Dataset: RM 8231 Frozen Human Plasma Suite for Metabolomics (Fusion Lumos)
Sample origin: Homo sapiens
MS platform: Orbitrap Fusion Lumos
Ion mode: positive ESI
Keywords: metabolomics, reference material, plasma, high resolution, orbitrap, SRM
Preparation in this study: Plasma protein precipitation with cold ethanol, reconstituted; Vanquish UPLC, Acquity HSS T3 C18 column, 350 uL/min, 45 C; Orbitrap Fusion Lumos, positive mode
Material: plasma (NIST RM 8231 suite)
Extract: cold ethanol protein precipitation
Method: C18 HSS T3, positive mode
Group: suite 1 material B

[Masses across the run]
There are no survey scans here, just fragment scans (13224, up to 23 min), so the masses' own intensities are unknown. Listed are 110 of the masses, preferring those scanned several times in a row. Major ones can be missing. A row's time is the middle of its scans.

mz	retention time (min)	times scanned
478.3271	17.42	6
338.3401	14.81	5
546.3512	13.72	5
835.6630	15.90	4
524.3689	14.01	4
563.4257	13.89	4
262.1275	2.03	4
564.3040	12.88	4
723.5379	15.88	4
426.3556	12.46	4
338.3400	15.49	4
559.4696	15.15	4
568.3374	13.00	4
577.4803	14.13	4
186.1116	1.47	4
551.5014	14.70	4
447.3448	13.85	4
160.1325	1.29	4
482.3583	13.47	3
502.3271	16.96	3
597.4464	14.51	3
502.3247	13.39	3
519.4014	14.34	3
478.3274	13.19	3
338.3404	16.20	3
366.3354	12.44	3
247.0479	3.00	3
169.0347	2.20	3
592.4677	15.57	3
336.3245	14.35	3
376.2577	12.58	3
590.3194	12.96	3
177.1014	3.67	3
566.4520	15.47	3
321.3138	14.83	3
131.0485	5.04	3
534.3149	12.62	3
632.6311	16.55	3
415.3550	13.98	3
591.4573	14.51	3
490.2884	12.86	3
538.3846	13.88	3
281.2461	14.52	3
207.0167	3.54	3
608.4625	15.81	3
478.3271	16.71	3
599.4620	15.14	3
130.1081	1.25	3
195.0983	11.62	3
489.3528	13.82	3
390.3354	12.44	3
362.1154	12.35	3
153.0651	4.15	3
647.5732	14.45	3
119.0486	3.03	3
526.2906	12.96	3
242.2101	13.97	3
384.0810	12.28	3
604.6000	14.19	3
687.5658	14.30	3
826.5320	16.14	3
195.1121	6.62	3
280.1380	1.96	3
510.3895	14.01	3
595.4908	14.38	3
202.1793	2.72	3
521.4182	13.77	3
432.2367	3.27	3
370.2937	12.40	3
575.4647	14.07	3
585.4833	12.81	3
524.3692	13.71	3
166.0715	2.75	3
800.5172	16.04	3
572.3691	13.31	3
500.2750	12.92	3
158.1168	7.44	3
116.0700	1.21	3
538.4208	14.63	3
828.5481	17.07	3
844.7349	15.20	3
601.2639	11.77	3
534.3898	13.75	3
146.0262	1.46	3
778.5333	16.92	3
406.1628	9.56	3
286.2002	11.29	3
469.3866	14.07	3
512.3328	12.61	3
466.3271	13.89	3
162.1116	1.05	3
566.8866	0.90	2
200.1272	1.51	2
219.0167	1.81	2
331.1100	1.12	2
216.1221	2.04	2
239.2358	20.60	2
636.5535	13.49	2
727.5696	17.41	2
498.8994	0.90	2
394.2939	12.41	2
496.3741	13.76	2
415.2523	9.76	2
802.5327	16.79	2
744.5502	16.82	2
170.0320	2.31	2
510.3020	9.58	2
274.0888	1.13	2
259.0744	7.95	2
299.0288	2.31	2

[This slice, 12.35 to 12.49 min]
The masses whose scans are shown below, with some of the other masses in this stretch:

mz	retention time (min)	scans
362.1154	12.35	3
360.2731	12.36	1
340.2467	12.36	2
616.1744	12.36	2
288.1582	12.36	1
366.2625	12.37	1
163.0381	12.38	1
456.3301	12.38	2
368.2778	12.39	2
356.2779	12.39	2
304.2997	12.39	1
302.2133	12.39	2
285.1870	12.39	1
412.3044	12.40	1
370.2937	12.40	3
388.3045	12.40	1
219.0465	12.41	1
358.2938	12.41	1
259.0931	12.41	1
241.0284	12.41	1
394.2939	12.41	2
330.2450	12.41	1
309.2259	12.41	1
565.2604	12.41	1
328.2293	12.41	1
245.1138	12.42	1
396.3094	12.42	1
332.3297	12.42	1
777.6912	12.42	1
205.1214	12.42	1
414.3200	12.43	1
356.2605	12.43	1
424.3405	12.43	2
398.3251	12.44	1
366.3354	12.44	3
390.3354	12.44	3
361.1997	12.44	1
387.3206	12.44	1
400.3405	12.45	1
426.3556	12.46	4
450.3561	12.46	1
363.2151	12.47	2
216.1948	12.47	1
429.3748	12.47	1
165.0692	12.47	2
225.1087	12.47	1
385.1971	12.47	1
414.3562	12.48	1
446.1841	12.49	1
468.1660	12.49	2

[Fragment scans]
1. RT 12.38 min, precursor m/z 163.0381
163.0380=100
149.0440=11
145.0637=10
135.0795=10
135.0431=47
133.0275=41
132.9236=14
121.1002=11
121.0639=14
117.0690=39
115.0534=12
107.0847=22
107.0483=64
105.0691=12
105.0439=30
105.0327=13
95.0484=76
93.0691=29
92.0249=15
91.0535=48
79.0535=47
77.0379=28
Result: Likely formula C9H6O3 ([M+H]+, ion C9H7O3+).
Fragment ions:
- m/z 77.0379 C6H5+ loss of C3H2O3
- m/z 79.0535 C6H7+ loss of C3O3
- m/z 91.0535 C7H7+ loss of C2O3
- m/z 92.0249 C6H4O+•
- m/z 105.0327 C7H5O+ loss of C2H2O2
- m/z 107.0483 C7H7O+ loss of C2O2
- m/z 133.0275 C8H5O2+ loss of CH2O
- m/z 135.0431 C8H7O2+ loss of CO
- m/z 163.0380 precursor

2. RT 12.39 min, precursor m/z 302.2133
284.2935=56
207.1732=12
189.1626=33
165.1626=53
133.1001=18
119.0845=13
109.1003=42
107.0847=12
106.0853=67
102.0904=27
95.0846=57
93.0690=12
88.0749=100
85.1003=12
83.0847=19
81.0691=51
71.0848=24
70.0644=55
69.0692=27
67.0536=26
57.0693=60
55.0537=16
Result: Ion formula probably C16H32NO2S+. This spectrum alone may not be enough to confirm it.
Structure candidates for C16H31NO2S [M+H]+, most likely first:
- 0.20 2-dodecyl-1,3-thiazolidine-4-carboxylic acid, CCCCCCCCCCCCC1NC(C(=O)O)CS1
- 0.80 other
Fragment ions:
- m/z 55.0537 C4H7+
- m/z 57.0693 C4H9+
- m/z 67.0536 C5H7+
- m/z 69.0692 C5H9+
- m/z 70.0644 C4H8N+
- m/z 71.0848 C5H11+
- m/z 81.0691 C6H9+
- m/z 83.0847 C6H11+
- m/z 85.1003 C6H13+
- m/z 88.0749 C4H10NO+
- m/z 93.0690 C7H9+
- m/z 95.0846 C7H11+
- m/z 102.0904 C5H12NO+
- m/z 106.0853 C4H12NO2+ loss of C12H20S
- m/z 107.0847 C8H11+
- m/z 109.1003 C8H13+ loss of C8H19NO2S
- m/z 119.0845 C9H11+
- m/z 133.1001 C10H13+
- m/z 165.1626 C12H21+ loss of C4H11NO2S
- m/z 189.1626 C14H21+
- m/z 207.1732 C14H23O+

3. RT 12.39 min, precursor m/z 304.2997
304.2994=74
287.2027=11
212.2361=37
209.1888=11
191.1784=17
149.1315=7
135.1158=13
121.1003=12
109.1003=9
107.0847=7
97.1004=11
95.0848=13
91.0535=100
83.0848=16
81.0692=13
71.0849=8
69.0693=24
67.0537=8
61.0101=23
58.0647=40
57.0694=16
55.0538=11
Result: By mass alone: 149.1315 C11H17+, 135.1158 C10H15+, 121.1003 C9H13+, 109.1003 C8H13+, 107.0847 C8H11+, 97.1004 C7H13+, 95.0848 C7H11+, 91.0535 C7H7+, 83.0848 C6H11+, 81.0692 C6H9+, 71.0849 C5H11+, 69.0693 C5H9+, 67.0537 C5H7+, 58.0647 C3H8N+, 57.0694 C4H9+, 55.0538 C4H7+. Often a marker: 91.0535 (benzyl or tropylium); isomers are possible. Formula: undetermined. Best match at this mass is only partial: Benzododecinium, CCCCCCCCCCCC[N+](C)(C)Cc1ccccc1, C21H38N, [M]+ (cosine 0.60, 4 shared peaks). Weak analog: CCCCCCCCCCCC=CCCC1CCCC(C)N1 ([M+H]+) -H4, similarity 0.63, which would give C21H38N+.

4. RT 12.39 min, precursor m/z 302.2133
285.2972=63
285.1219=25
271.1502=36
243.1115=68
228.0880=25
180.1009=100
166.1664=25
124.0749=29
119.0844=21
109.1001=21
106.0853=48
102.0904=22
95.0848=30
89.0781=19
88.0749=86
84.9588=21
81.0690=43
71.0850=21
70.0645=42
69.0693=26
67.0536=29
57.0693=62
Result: By mass alone: 109.1001 C8H13+, 106.0853 C4H12NO2+, 102.0904 C5H12NO+, 95.0848 C7H11+, 88.0749 C4H10NO+, 81.0690 C6H9+, 71.0850 C5H11+, 70.0645 C4H8N+, 69.0693 C5H9+, 67.0536 C5H7+, 57.0693 C4H9+. Often a marker: 70.0645 (proline immonium); isomers are possible. Formula: undetermined. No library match.

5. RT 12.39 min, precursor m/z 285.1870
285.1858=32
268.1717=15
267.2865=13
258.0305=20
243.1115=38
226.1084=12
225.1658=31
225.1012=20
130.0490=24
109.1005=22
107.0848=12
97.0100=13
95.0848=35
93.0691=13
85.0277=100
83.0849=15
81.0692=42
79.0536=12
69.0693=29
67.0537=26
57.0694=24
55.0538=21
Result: Mass differences fit C2H4O2 to 225.1658. By mass alone: 109.1005 C8H13+, 107.0848 C8H11+, 95.0848 C7H11+, 93.0691 C7H9+, 85.0277 C4H5O2+, 83.0849 C6H11+, 81.0692 C6H9+, 79.0536 C6H7+, 69.0693 C5H9+, 67.0537 C5H7+, 57.0694 C4H9+, 55.0538 C4H7+. Formula: undetermined. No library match.

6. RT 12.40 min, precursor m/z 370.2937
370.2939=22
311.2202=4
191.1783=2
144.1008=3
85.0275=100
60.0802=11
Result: Likely formula C21H40NO4 ([M]+, ion C21H40NO4+).
Fragment ions:
- m/z 60.0802 C3H10N+
- m/z 85.0275 C4H5O2+
- m/z 311.2202 C18H31O4+ loss of C3H9N
- m/z 370.2939 precursor

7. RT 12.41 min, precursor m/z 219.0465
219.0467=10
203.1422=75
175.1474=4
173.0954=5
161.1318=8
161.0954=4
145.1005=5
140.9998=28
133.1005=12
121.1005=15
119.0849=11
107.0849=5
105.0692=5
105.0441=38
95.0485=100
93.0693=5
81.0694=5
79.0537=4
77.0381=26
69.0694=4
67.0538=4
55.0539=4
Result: Diphenylsulfone, O=S(=O)(c1ccccc1)c1ccccc1; C12H10O2S, [M+H]+. No standard was run.
Structure candidates for C12H10O2S [M+H]+, most likely first:
- 0.92 Diphenylsulfone, O=S(=O)(c1ccccc1)c1ccccc1
- 0.08 other
Fragment ions:
- m/z 67.0538 C5H7+ loss of C7H4O2S
- m/z 77.0381 C6H5+ phenyl
- m/z 95.0485 C6H7O+ loss of C6H4OS
- m/z 105.0692 C8H9+ loss of C4H2O2S
- m/z 119.0849 C9H11+ loss of C3O2S
- m/z 140.9998 C6H5O2S+ loss of C6H6
- m/z 219.0467 precursor

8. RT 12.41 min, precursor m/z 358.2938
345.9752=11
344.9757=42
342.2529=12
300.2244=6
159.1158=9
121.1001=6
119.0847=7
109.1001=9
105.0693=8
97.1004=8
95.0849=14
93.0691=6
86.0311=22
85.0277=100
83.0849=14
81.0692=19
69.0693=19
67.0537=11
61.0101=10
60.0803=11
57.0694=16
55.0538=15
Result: Ion formula probably C20H40NO4+.
Fragment ions:
- m/z 55.0538 C4H7+
- m/z 57.0694 C4H9+
- m/z 60.0803 C3H10N+
- m/z 67.0537 C5H7+
- m/z 69.0693 C5H9+
- m/z 81.0692 C6H9+
- m/z 83.0849 C6H11+
- m/z 85.0277 C4H5O2+
- m/z 93.0691 C7H9+
- m/z 95.0849 C7H11+
- m/z 97.1004 C7H13+
- m/z 105.0693 C8H9+
- m/z 109.1001 C8H13+
- m/z 119.0847 C9H11+
- m/z 121.1001 C9H13+
- m/z 159.1158 C12H15+

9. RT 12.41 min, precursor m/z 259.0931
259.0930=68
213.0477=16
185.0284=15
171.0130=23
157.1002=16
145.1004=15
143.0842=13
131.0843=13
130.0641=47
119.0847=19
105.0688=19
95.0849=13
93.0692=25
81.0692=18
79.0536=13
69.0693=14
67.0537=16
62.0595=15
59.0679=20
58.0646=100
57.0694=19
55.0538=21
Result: Likely formula C13H16O4 ([M+Na]+, ion C13H16NaO4+).
Fragment ions:
- m/z 55.0538 C4H7+
- m/z 57.0694 C4H9+
- m/z 67.0537 C5H7+ loss of C8H9NaO4
- m/z 69.0693 C5H9+ loss of C8H7NaO4
- m/z 79.0536 C6H7+ loss of C7H9NaO4
- m/z 81.0692 C6H9+ loss of C7H7NaO4
- m/z 93.0692 C7H9+ loss of C6H7NaO4
- m/z 95.0849 C7H11+ loss of C6H5NaO4
- m/z 105.0688 C8H9+ loss of C5H7NaO4
- m/z 119.0847 C9H11+ loss of C4H5NaO4
- m/z 131.0843 C10H11+ loss of C3H5NaO4
- m/z 143.0842 C11H11+ loss of C2H5NaO4
- m/z 145.1004 C11H13+ loss of C2H3NaO4
- m/z 157.1002 C12H13+ loss of CH3NaO4
- m/z 259.0930 precursor

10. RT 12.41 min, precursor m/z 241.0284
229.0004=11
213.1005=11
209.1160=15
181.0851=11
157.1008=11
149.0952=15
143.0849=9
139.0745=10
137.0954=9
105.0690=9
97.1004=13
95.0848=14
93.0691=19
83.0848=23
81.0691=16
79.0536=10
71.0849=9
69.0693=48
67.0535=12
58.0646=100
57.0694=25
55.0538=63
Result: Elutes with scan 7, and the two masses fit one molecule, C12H10O2S, as [M+H]+ there and [M+Na]+ here. The ion is then C12H10NaO2S+.

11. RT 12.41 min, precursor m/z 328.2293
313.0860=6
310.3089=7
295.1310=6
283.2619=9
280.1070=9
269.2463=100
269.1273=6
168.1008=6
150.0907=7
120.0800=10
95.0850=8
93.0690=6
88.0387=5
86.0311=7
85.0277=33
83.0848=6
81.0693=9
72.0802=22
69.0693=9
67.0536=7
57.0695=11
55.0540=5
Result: Ion formula probably C18H34NO2S+.
Fragment ions:
- m/z 55.0540 C4H7+
- m/z 57.0695 C4H9+
- m/z 67.0536 C5H7+
- m/z 69.0693 C5H9+
- m/z 72.0802 C4H10N+
- m/z 81.0693 C6H9+
- m/z 83.0848 C6H11+
- m/z 85.0277 C4H5O2+
- m/z 88.0387 C3H6NO2+
- m/z 93.0690 C7H9+
- m/z 95.0850 C7H11+
- m/z 120.0800 C8H10N+
- m/z 150.0907 C9H12NO+
- m/z 168.1008 C9H14NO2+ loss of C9H20S
- m/z 269.2463 C17H33O2+ loss of CHNS

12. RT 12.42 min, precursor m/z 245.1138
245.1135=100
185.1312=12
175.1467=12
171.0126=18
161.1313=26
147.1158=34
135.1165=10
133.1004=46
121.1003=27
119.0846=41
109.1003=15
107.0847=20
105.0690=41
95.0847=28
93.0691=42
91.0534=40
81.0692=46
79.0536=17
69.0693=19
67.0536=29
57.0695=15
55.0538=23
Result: Likely formula C13H18O3 ([M+Na]+, ion C13H18NaO3+).
Structure candidates for C13H18O3 [M+Na]+, most likely first:
- 0.11 2-Hydroxyibuprofen, CC(C(=O)O)c1ccc(CC(C)(C)O)cc1
- 0.05 CC(C)=CC1(C)C2OC(=O)C1(C)C(=O)C2C
- 0.04 Annuionone B, CC(=O)C=CC1C2(C)COC1(C)CC(=O)C2
- 0.80 other
Fragment ions:
- m/z 55.0538 C4H7+ loss of C9H11NaO3
- m/z 57.0695 C4H9+ loss of C9H9NaO3
- m/z 67.0536 C5H7+ loss of C8H11NaO3
- m/z 69.0693 C5H9+ loss of C8H9NaO3
- m/z 79.0536 C6H7+ loss of C7H11NaO3
- m/z 81.0692 C6H9+ loss of C7H9NaO3
- m/z 91.0534 C7H7+ loss of C6H11NaO3
- m/z 93.0691 C7H9+ loss of C6H9NaO3
- m/z 95.0847 C7H11+ loss of C6H7NaO3
- m/z 105.0690 C8H9+ loss of C5H9NaO3
- m/z 107.0847 C8H11+ loss of C5H7NaO3
- m/z 109.1003 C8H13+ loss of C5H5NaO3
- m/z 119.0846 C9H11+ loss of C4H7NaO3
- m/z 121.1003 C9H13+ loss of C4H5NaO3
- m/z 133.1004 C10H13+ loss of C3H5NaO3
- m/z 135.1165 C10H15+ loss of C3H3NaO3
- m/z 147.1158 C11H15+ loss of C2H3NaO3
- m/z 161.1313 C12H17+ loss of CHNaO3
- m/z 245.1135 precursor

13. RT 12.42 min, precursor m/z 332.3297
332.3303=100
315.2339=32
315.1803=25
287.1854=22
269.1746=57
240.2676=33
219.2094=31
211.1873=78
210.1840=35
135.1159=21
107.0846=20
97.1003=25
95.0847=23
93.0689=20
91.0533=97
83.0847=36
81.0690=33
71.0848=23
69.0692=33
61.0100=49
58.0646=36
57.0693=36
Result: Ion formula probably C23H42N+.
Structure candidates for C23H42N [M]+, most likely first:
- 0.10 Benzyl-dimethyl-tetradecylammonium, CCCCCCCCCCCCCC[N+](C)(C)Cc1ccccc1
- 0.90 other
Fragment ions:
- m/z 57.0693 C4H9+
- m/z 58.0646 C3H8N+
- m/z 69.0692 C5H9+
- m/z 71.0848 C5H11+
- m/z 81.0690 C6H9+
- m/z 83.0847 C6H11+
- m/z 91.0533 C7H7+
- m/z 93.0689 C7H9+
- m/z 95.0847 C7H11+
- m/z 97.1003 C7H13+
- m/z 107.0846 C8H11+
- m/z 135.1159 C10H15+ loss of C13H27N
- m/z 219.2094 C16H27+ loss of C7H15N
- m/z 240.2676 C16H34N+ loss of C7H8
- m/z 332.3303 precursor

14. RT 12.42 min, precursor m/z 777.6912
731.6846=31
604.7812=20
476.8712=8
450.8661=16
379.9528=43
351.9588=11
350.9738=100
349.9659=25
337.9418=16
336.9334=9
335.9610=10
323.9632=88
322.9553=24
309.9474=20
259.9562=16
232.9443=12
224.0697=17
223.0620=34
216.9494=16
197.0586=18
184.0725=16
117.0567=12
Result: Composition C47H94NaO6+; not identified further. Much of the strong signal is not assigned to this ion.

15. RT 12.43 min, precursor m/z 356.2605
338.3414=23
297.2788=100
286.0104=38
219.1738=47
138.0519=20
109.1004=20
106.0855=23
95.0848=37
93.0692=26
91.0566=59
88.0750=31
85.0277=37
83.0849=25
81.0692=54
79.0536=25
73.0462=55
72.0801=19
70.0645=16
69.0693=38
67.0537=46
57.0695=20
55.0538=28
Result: By mass alone: 109.1004 C8H13+, 106.0855 C4H12NO2+, 95.0848 C7H11+, 93.0692 C7H9+, 88.0750 C4H10NO+, 85.0277 C4H5O2+, 83.0849 C6H11+, 81.0692 C6H9+, 79.0536 C6H7+, 72.0801 C4H10N+, 70.0645 C4H8N+, 69.0693 C5H9+, 67.0537 C5H7+, 57.0695 C4H9+, 55.0538 C4H7+. Often a marker: 70.0645 (proline immonium); isomers are possible. Formula: undetermined. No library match.

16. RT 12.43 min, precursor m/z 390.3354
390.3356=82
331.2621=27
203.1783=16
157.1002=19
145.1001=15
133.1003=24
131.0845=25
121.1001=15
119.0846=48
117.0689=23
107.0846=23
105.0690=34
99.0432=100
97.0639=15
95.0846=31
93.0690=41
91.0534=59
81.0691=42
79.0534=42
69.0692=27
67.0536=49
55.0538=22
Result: Probably FA 20:4 ester of choline, C25H44NO2, as [M]+.
Fragment ions:
- m/z 55.0538 C4H7+
- m/z 67.0536 C5H7+
- m/z 69.0692 C5H9+
- m/z 79.0534 C6H7+
- m/z 81.0691 C6H9+
- m/z 91.0534 C7H7+
- m/z 93.0690 C7H9+
- m/z 95.0846 C7H11+
- m/z 97.0639 C6H9O+
- m/z 99.0432 C5H7O2+
- m/z 105.0690 C8H9+
- m/z 107.0846 C8H11+
- m/z 117.0689 C9H9+
- m/z 119.0846 C9H11+
- m/z 121.1001 C9H13+
- m/z 131.0845 C10H11+
- m/z 133.1003 C10H13+
- m/z 145.1001 C11H13+
- m/z 157.1002 C12H13+
- m/z 203.1783 C15H23+ loss of C10H21NO2
- m/z 390.3356 precursor

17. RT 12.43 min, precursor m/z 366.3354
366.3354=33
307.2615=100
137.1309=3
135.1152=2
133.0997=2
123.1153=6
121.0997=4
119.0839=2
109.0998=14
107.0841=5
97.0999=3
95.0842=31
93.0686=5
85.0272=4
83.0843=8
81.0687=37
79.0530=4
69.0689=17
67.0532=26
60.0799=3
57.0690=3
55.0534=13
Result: A weak lead: FA 18:2 ester of choline, C23H44NO2, [M]+.
Fragment ions:
- m/z 55.0534 C4H7+
- m/z 67.0532 C5H7+
- m/z 69.0689 C5H9+
- m/z 81.0687 C6H9+
- m/z 83.0843 C6H11+
- m/z 85.0272 C4H5O2+
- m/z 93.0686 C7H9+
- m/z 95.0842 C7H11+
- m/z 107.0841 C8H11+
- m/z 109.0998 C8H13+
- m/z 123.1153 C9H15+
- m/z 307.2615 C20H35O2+ loss of C3H9N
- m/z 366.3354 precursor

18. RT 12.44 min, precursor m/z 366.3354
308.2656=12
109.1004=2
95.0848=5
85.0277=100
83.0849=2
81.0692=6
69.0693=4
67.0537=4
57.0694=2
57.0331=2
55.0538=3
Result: Composition C23H44NO2+; not identified further.
Fragment ions:
- m/z 67.0537 C5H7+
- m/z 69.0693 C5H9+
- m/z 81.0692 C6H9+
- m/z 85.0277 C4H5O2+
- m/z 95.0848 C7H11+

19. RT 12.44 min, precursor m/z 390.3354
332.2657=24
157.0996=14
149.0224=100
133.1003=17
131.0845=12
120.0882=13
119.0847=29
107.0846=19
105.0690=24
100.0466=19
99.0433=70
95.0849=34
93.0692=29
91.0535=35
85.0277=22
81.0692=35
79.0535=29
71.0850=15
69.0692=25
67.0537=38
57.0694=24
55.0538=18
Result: Ion formula probably C25H44NO2+. A better scan would help confirm this.
Fragment ions:
- m/z 55.0538 C4H7+
- m/z 57.0694 C4H9+
- m/z 67.0537 C5H7+
- m/z 69.0692 C5H9+
- m/z 71.0850 C5H11+
- m/z 79.0535 C6H7+
- m/z 81.0692 C6H9+
- m/z 85.0277 C4H5O2+
- m/z 91.0535 C7H7+
- m/z 93.0692 C7H9+
- m/z 95.0849 C7H11+
- m/z 99.0433 C5H7O2+
- m/z 105.0690 C8H9+
- m/z 107.0846 C8H11+
- m/z 119.0847 C9H11+
- m/z 131.0845 C10H11+
- m/z 133.1003 C10H13+
- m/z 157.0996 C12H13+

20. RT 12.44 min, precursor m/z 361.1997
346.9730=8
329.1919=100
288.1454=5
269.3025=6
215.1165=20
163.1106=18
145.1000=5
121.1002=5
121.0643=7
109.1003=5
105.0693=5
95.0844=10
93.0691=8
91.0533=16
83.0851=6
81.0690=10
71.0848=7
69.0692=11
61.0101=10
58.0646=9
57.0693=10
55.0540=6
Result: Ion formula probably C21H29O5+.

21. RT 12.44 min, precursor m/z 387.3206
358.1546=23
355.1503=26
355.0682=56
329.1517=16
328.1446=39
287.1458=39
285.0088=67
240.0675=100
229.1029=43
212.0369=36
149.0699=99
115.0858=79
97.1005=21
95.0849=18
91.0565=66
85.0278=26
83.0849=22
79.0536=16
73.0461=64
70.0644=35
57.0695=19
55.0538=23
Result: Composition C21H43N2O4+; not identified further. A better scan would help confirm this.

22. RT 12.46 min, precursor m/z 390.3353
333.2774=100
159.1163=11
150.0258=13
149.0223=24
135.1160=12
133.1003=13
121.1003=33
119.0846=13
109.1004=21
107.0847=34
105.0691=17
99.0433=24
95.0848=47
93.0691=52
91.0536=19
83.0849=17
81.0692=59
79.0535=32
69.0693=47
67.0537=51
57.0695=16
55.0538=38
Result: A weak lead: FA 20:4 ester of choline, C25H44NO2, [M]+. A better scan would help confirm this.
Fragment ions:
- m/z 55.0538 C4H7+
- m/z 57.0695 C4H9+
- m/z 67.0537 C5H7+
- m/z 69.0693 C5H9+
- m/z 79.0535 C6H7+
- m/z 81.0692 C6H9+
- m/z 83.0849 C6H11+
- m/z 91.0536 C7H7+
- m/z 93.0691 C7H9+
- m/z 95.0848 C7H11+
- m/z 99.0433 C5H7O2+
- m/z 105.0691 C8H9+
- m/z 107.0847 C8H11+
- m/z 109.1004 C8H13+
- m/z 119.0846 C9H11+
- m/z 121.1003 C9H13+
- m/z 133.1003 C10H13+
- m/z 135.1160 C10H15+
- m/z 159.1163 C12H15+
- m/z 333.2774 C22H37O2+ loss of C3H7N

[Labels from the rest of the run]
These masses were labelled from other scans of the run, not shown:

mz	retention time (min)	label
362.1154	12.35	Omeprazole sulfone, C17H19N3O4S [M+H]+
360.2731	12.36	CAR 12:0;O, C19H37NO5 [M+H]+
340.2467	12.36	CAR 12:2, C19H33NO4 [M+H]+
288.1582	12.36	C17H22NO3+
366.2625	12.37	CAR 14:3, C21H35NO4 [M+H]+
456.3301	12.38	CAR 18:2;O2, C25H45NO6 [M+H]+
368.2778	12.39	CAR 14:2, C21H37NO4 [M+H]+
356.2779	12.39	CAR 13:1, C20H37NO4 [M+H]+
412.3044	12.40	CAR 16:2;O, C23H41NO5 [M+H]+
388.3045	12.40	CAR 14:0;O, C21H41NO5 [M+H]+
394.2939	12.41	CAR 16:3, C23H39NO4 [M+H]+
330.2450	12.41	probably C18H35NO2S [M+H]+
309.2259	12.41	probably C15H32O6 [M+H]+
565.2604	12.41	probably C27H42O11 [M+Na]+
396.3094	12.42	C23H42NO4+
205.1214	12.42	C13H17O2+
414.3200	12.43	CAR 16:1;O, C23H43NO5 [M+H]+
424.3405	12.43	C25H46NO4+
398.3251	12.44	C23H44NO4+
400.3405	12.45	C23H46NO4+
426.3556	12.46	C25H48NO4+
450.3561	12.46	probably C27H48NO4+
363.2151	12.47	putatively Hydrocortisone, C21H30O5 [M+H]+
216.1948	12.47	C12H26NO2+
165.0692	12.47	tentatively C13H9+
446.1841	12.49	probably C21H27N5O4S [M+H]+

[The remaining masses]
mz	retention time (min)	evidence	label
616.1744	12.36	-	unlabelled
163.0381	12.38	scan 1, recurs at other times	probably C9H6O3 [M+H]+ (perhaps background, or a peak's tail)
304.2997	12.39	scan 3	unlabelled
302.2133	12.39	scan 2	tentatively C16H32NO2S+
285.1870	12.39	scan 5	unlabelled
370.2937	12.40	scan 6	probably C21H40NO4 [M]+
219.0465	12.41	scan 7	Diphenylsulfone, C12H10O2S [M+H]+, usually a lab contaminant
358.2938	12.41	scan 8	tentatively C20H40NO4+
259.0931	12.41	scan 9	probably C13H16O4 [M+Na]+
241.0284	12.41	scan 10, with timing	probably [M+Na]+ of the molecule that gives 219.0465 (Diphenylsulfone), usually a lab contaminant
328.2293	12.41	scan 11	tentatively C18H34NO2S+
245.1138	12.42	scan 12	probably C13H18O3 [M+Na]+
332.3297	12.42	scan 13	tentatively C23H42N+
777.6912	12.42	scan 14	probably C47H94NaO6+ (the spectrum may be mixed)
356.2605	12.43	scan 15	unlabelled
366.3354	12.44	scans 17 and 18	tentatively FA 18:2 ester of choline, C23H44NO2 [M]+
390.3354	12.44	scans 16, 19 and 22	likely FA 20:4 ester of choline, C25H44NO2 [M]+
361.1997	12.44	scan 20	tentatively C21H29O5+
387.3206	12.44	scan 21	probably C21H43N2O4+
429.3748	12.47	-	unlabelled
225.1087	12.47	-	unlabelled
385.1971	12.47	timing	probably [M+Na]+ of the molecule that gives 363.2151 (putatively Hydrocortisone)
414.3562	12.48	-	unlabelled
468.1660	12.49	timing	probably [M+Na]+ of the molecule that gives 446.1841 (C21H27N5O4S)

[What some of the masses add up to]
- At 12.41 min, 2 masses probably come from one molecule, Diphenylsulfone (C12H10O2S), usually a lab contaminant: 219.0465 [M+H]+ and 241.0284 [M+Na]+.
- At 12.47 min, 2 masses probably come from one molecule, putatively Hydrocortisone (C21H30O5): 363.2151 [M+H]+ and 385.1971 [M+Na]+.
- At 12.49 min, 2 masses probably come from one molecule, C21H27N5O4S: 446.1841 [M+H]+ and 468.1660 [M+Na]+.